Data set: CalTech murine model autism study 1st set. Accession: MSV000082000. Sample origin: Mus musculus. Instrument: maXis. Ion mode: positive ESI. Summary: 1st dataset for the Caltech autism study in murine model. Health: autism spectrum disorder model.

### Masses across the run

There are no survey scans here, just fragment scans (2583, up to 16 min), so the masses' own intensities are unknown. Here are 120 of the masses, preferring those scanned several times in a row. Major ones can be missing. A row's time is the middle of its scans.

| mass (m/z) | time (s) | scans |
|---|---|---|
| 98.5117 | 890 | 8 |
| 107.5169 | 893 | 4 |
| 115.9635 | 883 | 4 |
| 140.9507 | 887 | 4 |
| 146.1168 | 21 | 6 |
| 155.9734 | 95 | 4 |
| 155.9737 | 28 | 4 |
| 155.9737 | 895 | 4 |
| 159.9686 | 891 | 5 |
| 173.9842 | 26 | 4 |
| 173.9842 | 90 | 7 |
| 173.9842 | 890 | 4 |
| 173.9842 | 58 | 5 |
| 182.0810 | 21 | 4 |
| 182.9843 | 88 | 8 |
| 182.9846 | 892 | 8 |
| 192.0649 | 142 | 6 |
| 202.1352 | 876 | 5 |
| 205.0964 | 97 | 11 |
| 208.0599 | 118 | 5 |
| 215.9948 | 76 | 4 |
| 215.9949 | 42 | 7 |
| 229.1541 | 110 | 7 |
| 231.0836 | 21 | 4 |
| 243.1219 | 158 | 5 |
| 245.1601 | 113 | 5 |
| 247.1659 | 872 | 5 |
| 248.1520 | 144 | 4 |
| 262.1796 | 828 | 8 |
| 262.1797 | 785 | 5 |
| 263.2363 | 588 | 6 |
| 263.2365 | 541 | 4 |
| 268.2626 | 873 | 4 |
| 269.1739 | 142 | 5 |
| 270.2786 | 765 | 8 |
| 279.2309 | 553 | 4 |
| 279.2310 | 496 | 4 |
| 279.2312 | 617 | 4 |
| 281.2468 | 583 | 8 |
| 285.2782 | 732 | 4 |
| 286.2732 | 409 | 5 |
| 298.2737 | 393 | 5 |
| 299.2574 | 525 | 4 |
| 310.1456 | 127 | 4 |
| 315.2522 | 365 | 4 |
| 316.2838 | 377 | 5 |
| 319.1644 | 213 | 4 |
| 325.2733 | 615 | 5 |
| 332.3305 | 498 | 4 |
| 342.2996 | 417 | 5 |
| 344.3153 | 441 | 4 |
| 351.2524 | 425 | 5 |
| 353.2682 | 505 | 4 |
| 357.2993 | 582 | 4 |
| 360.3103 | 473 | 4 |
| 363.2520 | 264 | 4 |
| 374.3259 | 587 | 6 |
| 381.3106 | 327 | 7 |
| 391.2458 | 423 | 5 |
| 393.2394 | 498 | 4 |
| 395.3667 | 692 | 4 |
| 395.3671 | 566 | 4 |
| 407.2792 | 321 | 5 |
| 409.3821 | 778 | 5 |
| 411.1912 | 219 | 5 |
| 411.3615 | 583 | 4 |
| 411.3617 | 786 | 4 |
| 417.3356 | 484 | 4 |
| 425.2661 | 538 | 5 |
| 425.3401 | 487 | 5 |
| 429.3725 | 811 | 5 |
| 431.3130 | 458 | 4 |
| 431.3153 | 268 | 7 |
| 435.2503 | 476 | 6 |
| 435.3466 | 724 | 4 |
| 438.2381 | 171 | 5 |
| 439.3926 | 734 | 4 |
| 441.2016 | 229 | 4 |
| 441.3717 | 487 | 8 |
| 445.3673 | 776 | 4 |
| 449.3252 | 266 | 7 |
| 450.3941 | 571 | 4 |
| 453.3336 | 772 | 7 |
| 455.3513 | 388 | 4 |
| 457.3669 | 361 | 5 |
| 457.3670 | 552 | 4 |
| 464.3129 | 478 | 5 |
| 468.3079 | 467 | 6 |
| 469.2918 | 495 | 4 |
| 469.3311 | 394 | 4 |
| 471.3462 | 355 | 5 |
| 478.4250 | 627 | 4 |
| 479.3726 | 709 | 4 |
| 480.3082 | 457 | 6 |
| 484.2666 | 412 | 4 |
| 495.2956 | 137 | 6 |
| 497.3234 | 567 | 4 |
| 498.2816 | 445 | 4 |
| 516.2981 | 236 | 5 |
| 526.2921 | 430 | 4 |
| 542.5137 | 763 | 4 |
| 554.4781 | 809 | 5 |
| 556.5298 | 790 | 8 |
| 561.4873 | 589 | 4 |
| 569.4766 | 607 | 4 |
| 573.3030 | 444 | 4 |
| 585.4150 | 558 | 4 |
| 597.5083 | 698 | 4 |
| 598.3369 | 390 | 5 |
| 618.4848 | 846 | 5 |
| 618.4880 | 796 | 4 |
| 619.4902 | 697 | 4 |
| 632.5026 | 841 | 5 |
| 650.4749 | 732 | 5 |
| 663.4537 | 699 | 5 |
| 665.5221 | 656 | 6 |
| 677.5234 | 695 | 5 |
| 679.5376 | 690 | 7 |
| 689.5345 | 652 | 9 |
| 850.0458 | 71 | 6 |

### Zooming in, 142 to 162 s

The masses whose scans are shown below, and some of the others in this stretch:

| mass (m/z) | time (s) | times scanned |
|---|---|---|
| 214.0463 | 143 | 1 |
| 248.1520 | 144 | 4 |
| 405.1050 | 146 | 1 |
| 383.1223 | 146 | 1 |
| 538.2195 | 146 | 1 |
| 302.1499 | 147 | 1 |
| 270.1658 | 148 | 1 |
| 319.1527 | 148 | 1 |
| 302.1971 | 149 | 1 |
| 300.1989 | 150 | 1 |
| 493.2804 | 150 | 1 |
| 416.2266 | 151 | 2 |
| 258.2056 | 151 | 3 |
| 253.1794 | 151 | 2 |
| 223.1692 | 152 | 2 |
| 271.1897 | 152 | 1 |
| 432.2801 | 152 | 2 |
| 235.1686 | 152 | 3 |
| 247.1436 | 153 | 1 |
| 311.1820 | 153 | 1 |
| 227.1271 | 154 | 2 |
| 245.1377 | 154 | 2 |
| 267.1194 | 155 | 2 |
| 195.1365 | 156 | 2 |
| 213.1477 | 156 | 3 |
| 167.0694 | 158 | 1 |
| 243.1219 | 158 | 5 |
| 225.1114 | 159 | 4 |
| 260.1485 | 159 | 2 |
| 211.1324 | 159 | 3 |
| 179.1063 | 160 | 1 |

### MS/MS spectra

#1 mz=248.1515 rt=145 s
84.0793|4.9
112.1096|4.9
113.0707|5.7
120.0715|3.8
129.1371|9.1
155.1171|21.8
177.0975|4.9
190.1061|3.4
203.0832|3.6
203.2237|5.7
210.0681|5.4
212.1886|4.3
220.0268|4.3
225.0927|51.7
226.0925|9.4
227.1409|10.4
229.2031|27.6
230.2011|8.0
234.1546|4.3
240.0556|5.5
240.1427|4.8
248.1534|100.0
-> Small ions: 155.1171 C8H15N2O+, 113.0707 C5H9N2O+.

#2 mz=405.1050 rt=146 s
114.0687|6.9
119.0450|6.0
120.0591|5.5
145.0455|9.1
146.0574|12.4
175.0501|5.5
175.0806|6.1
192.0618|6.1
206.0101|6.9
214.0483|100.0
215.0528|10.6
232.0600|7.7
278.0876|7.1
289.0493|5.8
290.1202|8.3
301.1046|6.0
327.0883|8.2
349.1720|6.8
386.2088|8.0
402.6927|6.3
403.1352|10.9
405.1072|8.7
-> Ion formula probably C20H18N2NaO6+. Another ion of the same compound would help confirm this.
Peak assignments: m/z 405.1072 C20H18N2NaO6+ precursor | m/z 232.0600 C12H10NO4+ | m/z 214.0483 C12H8NO3+ | m/z 192.0618 C8H11NNaO3+ | m/z 146.0574 C7H9NNaO+ | m/z 119.0450 C3H7N2O3+

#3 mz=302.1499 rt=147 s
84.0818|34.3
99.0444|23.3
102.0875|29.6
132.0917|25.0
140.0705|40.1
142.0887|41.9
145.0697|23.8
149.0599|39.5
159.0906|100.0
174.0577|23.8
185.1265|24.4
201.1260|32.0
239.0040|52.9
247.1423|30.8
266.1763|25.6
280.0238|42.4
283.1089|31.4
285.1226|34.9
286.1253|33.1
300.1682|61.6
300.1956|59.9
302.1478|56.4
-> Ion formula probably C16H20N3O3+. This scan alone may not settle the call.

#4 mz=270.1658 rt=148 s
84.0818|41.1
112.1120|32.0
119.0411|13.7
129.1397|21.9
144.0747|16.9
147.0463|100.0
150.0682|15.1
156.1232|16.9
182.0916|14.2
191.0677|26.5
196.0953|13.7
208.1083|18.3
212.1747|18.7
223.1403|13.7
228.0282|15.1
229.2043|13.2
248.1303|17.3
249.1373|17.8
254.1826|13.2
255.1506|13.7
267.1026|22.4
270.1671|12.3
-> Small ions: 156.1232 C6H14N5+, 112.1120 C7H14N+.

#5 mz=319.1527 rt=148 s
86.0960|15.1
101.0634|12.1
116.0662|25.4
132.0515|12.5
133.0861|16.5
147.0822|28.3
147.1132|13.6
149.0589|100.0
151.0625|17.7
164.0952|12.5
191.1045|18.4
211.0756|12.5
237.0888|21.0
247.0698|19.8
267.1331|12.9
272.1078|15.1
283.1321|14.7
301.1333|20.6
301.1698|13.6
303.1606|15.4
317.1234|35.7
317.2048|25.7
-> Mass differences fit 2 H2O to 283.1321. Small ions: 86.0960 C5H12N+. Often a marker: 86.0960 (leucine or isoleucine immonium); isomers are possible.

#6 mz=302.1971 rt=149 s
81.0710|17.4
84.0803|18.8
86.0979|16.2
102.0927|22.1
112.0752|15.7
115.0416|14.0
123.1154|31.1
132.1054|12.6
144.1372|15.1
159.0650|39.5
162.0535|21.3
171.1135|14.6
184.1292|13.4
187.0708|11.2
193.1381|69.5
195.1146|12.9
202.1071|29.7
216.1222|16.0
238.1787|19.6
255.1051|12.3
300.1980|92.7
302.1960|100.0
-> Small ions: 144.1372 C8H18NO+, 112.0752 C6H10NO+, 84.0803 C5H10N+. Often a marker: 84.0803 (lysine or pipecolate immonium); isomers are possible.

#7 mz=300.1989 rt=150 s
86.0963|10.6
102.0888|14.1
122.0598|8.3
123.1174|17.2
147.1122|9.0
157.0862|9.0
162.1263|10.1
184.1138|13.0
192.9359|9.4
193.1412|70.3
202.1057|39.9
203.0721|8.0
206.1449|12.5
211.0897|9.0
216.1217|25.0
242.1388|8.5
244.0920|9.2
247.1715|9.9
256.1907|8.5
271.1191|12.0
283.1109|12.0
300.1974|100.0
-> Small ions: 147.1122 C6H15N2O2+, 86.0963 C5H12N+. Often a marker: 86.0963 (leucine or isoleucine immonium); isomers are possible.

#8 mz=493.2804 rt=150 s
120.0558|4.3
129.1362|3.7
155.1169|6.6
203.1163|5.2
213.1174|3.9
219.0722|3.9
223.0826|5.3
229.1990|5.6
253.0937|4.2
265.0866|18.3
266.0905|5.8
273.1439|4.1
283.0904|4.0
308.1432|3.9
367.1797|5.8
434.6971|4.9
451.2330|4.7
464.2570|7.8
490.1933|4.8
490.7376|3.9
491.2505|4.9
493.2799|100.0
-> Mass differences fit C3H6 to 451.2330. Small ions: 155.1169 C8H15N2O+.

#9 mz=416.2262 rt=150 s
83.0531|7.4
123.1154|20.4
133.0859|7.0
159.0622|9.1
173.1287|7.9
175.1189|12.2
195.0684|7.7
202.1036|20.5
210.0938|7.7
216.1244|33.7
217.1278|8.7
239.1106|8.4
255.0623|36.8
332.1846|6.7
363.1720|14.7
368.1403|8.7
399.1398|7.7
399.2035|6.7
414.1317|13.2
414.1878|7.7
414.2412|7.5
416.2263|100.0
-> Small ions: 133.0859 C6H13O3+. Often a marker: 133.0859 (polyethylene glycol unit); isomers are possible.

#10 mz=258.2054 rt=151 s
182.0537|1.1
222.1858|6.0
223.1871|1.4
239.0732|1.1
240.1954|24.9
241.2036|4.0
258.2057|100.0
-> C14H28NO3+; most likely C14H27NO3 as [M+H]+. No structure assigned. This scan alone may not settle the call.
Peak assignments: m/z 258.2057 C14H28NO3+ precursor | m/z 240.1954 C14H26NO2+ loss of H2O

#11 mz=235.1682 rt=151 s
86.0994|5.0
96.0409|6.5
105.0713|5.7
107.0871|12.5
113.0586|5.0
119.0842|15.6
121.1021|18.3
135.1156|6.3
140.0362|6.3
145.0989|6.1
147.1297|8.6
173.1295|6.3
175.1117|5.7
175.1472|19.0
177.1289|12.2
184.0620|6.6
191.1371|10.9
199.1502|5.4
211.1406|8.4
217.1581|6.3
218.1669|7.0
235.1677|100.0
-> Composition C15H23O2+; not identified further.

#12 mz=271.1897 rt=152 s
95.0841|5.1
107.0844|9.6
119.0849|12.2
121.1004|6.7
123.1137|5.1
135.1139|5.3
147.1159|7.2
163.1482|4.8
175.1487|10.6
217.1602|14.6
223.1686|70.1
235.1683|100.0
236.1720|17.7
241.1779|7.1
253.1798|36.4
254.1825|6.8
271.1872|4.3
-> C15H27O4+; most likely C15H26O4 as [M+H]+. No structure assigned.
Peak assignments: m/z 271.1872 C15H27O4+ precursor | m/z 241.1779 C14H25O3+ loss of CH2O | m/z 235.1683 C15H23O2+ loss of 2 H2O | m/z 223.1686 C14H23O2+ loss of CH4O2 | m/z 163.1482 C12H19+ | m/z 147.1159 C11H15+ | m/z 121.1004 C9H13+ | m/z 119.0849 C9H11+ | m/z 107.0844 C8H11+

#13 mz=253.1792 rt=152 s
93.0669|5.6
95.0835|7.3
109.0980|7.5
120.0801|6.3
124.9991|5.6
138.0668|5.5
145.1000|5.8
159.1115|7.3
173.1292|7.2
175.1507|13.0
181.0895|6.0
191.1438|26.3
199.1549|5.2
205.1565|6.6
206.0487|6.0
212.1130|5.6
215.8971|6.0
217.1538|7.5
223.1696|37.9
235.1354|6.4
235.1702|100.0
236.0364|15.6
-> Elutes with scan 12, and together they fit one molecule, C15H26O4, as [M+H]+ there and [M+H-H2O]+ here. That would make the ion C15H25O3+.

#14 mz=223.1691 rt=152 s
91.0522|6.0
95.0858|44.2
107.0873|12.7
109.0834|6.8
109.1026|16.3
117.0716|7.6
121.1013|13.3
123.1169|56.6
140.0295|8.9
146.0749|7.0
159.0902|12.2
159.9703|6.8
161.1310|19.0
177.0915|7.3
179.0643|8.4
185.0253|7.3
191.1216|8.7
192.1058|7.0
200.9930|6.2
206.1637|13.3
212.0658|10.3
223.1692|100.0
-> Composition C14H23O2+; not identified further.

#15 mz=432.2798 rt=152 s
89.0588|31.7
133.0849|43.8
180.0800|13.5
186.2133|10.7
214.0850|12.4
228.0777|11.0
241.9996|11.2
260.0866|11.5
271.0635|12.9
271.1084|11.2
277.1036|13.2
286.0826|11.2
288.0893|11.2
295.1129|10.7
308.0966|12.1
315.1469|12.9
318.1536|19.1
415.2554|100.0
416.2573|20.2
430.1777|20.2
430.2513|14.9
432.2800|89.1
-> Ion formula probably C18H42NO10+. This spectrum alone may not be enough to confirm it.

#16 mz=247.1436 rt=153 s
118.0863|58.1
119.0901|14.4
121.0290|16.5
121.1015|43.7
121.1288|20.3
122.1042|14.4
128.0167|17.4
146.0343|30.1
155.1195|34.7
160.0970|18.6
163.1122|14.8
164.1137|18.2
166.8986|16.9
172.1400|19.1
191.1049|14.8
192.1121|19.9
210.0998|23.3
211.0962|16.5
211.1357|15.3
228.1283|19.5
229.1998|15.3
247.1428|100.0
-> Ion formula probably C14H19N2O2+. Much of the strong signal is not assigned to this ion.

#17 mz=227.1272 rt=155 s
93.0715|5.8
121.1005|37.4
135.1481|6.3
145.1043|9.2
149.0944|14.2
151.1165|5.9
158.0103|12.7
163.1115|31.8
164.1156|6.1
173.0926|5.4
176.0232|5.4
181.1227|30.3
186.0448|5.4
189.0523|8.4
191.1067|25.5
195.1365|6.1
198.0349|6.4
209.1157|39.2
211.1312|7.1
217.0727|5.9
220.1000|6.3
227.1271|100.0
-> C12H19O4+; most likely C12H18O4 as [M+H]+. No structure assigned.

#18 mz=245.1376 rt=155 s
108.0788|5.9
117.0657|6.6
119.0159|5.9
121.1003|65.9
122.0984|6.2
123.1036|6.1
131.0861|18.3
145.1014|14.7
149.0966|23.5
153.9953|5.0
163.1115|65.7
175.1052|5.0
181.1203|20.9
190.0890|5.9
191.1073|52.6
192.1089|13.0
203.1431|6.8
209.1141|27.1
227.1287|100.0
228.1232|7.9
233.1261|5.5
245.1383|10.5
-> Composition C12H21O5+; not identified further. Another ion of the same compound would help confirm this.

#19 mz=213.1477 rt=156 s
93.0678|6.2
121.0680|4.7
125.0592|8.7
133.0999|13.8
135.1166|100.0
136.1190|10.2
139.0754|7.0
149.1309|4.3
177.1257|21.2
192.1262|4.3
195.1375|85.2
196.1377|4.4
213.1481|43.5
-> C12H21O3+; most likely C12H20O3 as [M+H]+. No structure assigned.
Peak assignments: m/z 195.1375 C12H19O2+ loss of H2O | m/z 177.1257 C12H17O+ loss of 2 H2O | m/z 149.1309 C11H17+ loss of CH2O2 + H2O | m/z 139.0754 C8H11O2+ loss of C4H10O | m/z 135.1166 C10H15+ loss of C2H6O3 | m/z 133.0999 C10H13+ | m/z 125.0592 C7H9O2+ loss of C5H12O
Possible structures for C12H20O3 [M+H]+ (probability): cucurbic acid, CCC=CCC1C(O)CCC1CC(=O)O 26% | none of these 74%

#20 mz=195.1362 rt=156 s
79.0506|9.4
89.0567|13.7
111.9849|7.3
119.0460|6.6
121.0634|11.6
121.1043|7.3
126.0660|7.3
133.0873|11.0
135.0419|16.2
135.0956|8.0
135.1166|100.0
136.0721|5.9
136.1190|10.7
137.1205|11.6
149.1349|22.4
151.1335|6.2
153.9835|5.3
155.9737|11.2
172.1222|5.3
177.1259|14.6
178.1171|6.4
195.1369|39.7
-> Appears at about the same time as scan 19, and the two masses fit one molecule, C12H20O3, as [M+H]+ there and [M+H-H2O]+ here. Without that clue: Mass differences fit H2O to 177.1259. Small ions: 135.1166 C10H15+, 126.0660 C5H8N3O+.

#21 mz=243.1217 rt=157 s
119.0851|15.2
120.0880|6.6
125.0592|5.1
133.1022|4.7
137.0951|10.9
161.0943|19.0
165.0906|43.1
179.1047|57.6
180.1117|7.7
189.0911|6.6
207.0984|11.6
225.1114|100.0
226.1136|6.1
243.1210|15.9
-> Composition C12H19O5+; not identified further. Another ion of the same compound would help confirm this.
Peak assignments: m/z 243.1210 C12H19O5+ precursor | m/z 225.1114 C12H17O4+ loss of H2O | m/z 189.0911 C12H13O2+ loss of 3 H2O | m/z 165.0906 C10H13O2+ loss of C2H6O3 | m/z 137.0951 C9H13O+ | m/z 125.0592 C7H9O2+ | m/z 119.0851 C9H11+

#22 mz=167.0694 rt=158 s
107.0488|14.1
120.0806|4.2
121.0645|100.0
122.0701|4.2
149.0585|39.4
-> C9H11O3+; most likely C9H10O3 as [M+H]+. No structure assigned.
Peak assignments: m/z 149.0585 C9H9O2+ loss of H2O | m/z 121.0645 C8H9O+ loss of CH2O2 | m/z 107.0488 C7H7O+ loss of C2H4O2
Possible structures for C9H10O3 [M+H]+ (probability): 3-(3-Hydroxyphenyl)propionic acid, O=C(O)CCc1cccc(O)c1 38% | 3-(2-hydroxyphenyl)propanoate, O=C(O)CCc1ccccc1O 18% | 3-Methoxyphenylacetic acid, COc1cccc(CC(=O)O)c1 9% | COc1cccc(O)c1C(C)=O 4% | 3-phenyllactic acid, O=C(O)C(O)Cc1ccccc1 3% | none of these 28%

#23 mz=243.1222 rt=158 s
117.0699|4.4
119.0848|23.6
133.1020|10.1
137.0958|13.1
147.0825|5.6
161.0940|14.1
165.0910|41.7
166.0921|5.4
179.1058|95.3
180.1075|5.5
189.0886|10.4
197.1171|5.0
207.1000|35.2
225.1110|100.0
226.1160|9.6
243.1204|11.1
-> C12H19O5+; most likely C12H18O5 as [M+H]+. No structure assigned.
Peak assignments: m/z 243.1204 C12H19O5+ precursor | m/z 225.1110 C12H17O4+ loss of H2O | m/z 207.1000 C12H15O3+ loss of 2 H2O | m/z 197.1171 C11H17O3+ loss of CH2O2 | m/z 179.1058 C11H15O2+ loss of CH2O2 + H2O | m/z 165.0910 C10H13O2+ loss of C2H6O3 | m/z 137.0958 C9H13O+ | m/z 119.0848 C9H11+ | m/z 117.0699 C9H9+
Possible structures for C12H18O5 [M+H]+ (probability): O=C(O)CCC12CCCCC1(O)OC(=O)CC2 10% | O=C(O)CCC1(CCC(=O)O)CCCCC1=O 9% | O=C(O)CCCCC1C(=O)CCC1CC(=O)O (in silico) 7% | CC1CCC(CC(=O)O)C(CCC(=O)O)C1=O 5% | 3-[3-(2-carboxyethyl)-2-oxocyclohexyl]propanoic acid, O=C(O)CCC1CCCC(CCC(=O)O)C1=O 4% | none of these 65%

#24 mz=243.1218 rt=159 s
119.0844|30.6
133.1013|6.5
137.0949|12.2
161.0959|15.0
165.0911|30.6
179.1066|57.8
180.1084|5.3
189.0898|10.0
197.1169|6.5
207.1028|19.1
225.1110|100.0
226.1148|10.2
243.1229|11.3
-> C12H19O5+; most likely C12H18O5 as [M+H]+. No structure assigned.
Peak assignments: m/z 243.1229 C12H19O5+ precursor | m/z 225.1110 C12H17O4+ loss of H2O | m/z 197.1169 C11H17O3+ loss of CH2O2 | m/z 189.0898 C12H13O2+ loss of 3 H2O | m/z 179.1066 C11H15O2+ loss of CH2O2 + H2O | m/z 165.0911 C10H13O2+ loss of C2H6O3 | m/z 161.0959 C11H13O+ | m/z 137.0949 C9H13O+ | m/z 133.1013 C10H13+ | m/z 119.0844 C9H11+
Possible structures for C12H18O5 [M+H]+ (probability): O=C(O)CCC12CCCCC1(O)OC(=O)CC2 10% | O=C(O)CCC1(CCC(=O)O)CCCCC1=O 9% | O=C(O)CCCCC1C(=O)CCC1CC(=O)O (in silico) 7% | CC1CCC(CC(=O)O)C(CCC(=O)O)C1=O 5% | 3-[3-(2-carboxyethyl)-2-oxocyclohexyl]propanoic acid, O=C(O)CCC1CCCC(CCC(=O)O)C1=O 4% | none of these 65%

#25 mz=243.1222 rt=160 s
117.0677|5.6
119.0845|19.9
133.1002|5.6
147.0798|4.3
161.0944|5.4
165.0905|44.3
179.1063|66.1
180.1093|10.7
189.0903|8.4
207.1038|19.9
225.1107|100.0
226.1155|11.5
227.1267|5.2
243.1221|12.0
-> C12H19O5+; most likely C12H18O5 as [M+H]+. No structure assigned.
Peak assignments: m/z 243.1221 C12H19O5+ precursor | m/z 225.1107 C12H17O4+ loss of H2O | m/z 189.0903 C12H13O2+ loss of 3 H2O | m/z 179.1063 C11H15O2+ loss of CH2O2 + H2O | m/z 165.0905 C10H13O2+ loss of C2H6O3 | m/z 147.0798 C10H11O+ | m/z 133.1002 C10H13+ | m/z 119.0845 C9H11+
Possible structures for C12H18O5 [M+H]+ (probability): O=C(O)CCC12CCCCC1(O)OC(=O)CC2 10% | O=C(O)CCC1(CCC(=O)O)CCCCC1=O 9% | O=C(O)CCCCC1C(=O)CCC1CC(=O)O (in silico) 7% | CC1CCC(CC(=O)O)C(CCC(=O)O)C1=O 5% | 3-[3-(2-carboxyethyl)-2-oxocyclohexyl]propanoic acid, O=C(O)CCC1CCCC(CCC(=O)O)C1=O 4% | none of these 65%

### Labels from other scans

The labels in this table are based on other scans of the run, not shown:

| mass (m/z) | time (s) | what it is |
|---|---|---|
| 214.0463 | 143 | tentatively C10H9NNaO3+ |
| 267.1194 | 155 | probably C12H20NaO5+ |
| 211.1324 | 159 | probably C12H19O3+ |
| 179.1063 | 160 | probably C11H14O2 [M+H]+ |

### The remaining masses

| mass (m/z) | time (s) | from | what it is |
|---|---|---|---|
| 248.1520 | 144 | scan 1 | unknown |
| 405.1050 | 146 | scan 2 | tentatively C20H18N2NaO6+ |
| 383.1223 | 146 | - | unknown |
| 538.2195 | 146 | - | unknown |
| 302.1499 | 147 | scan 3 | tentatively C16H20N3O3+ |
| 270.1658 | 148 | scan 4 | unknown |
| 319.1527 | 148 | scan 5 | unknown |
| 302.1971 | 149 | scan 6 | unknown |
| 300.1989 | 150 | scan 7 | unknown |
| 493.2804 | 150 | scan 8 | unknown |
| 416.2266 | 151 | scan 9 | unknown |
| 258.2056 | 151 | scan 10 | probably C14H27NO3 [M+H]+ |
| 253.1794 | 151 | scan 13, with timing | probably [M+H-H2O]+ of the molecule that gives 271.1897 (C15H26O4) |
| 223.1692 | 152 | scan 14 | probably C14H23O2+ |
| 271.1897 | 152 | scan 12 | probably C15H26O4 [M+H]+ |
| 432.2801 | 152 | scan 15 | tentatively C18H42NO10+ |
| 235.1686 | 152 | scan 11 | probably C15H23O2+ |
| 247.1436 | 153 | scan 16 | tentatively C14H19N2O2+ (the spectrum may be mixed) |
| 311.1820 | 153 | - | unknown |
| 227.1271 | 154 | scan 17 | probably C12H18O4 [M+H]+ |
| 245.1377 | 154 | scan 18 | probably C12H21O5+ |
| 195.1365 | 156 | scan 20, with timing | probably [M+H-H2O]+ of the molecule that gives 213.1477 (C12H20O3) |
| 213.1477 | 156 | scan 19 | probably C12H20O3 [M+H]+ |
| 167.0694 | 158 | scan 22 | probably C9H10O3 [M+H]+ |
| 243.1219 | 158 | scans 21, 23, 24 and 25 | probably C12H18O5 [M+H]+ |
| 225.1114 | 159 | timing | probably [M+H-H2O]+ of the molecule that gives 243.1219 (C12H18O5) |
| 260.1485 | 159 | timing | probably [M+NH4]+ of the molecule that gives 243.1219 (C12H18O5) |

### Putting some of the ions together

- At 152 s, 2 masses probably come from one molecule, C15H26O4: 271.1897 [M+H]+ and 253.1794 [M+H-H2O]+.
- At 156 s, 2 masses probably come from one molecule, C12H20O3: 213.1477 [M+H]+ and 195.1365 [M+H-H2O]+.
- At 158 s, 3 masses probably come from one molecule, C12H18O5: 243.1219 [M+H]+, 260.1485 [M+NH4]+ and 225.1114 [M+H-H2O]+.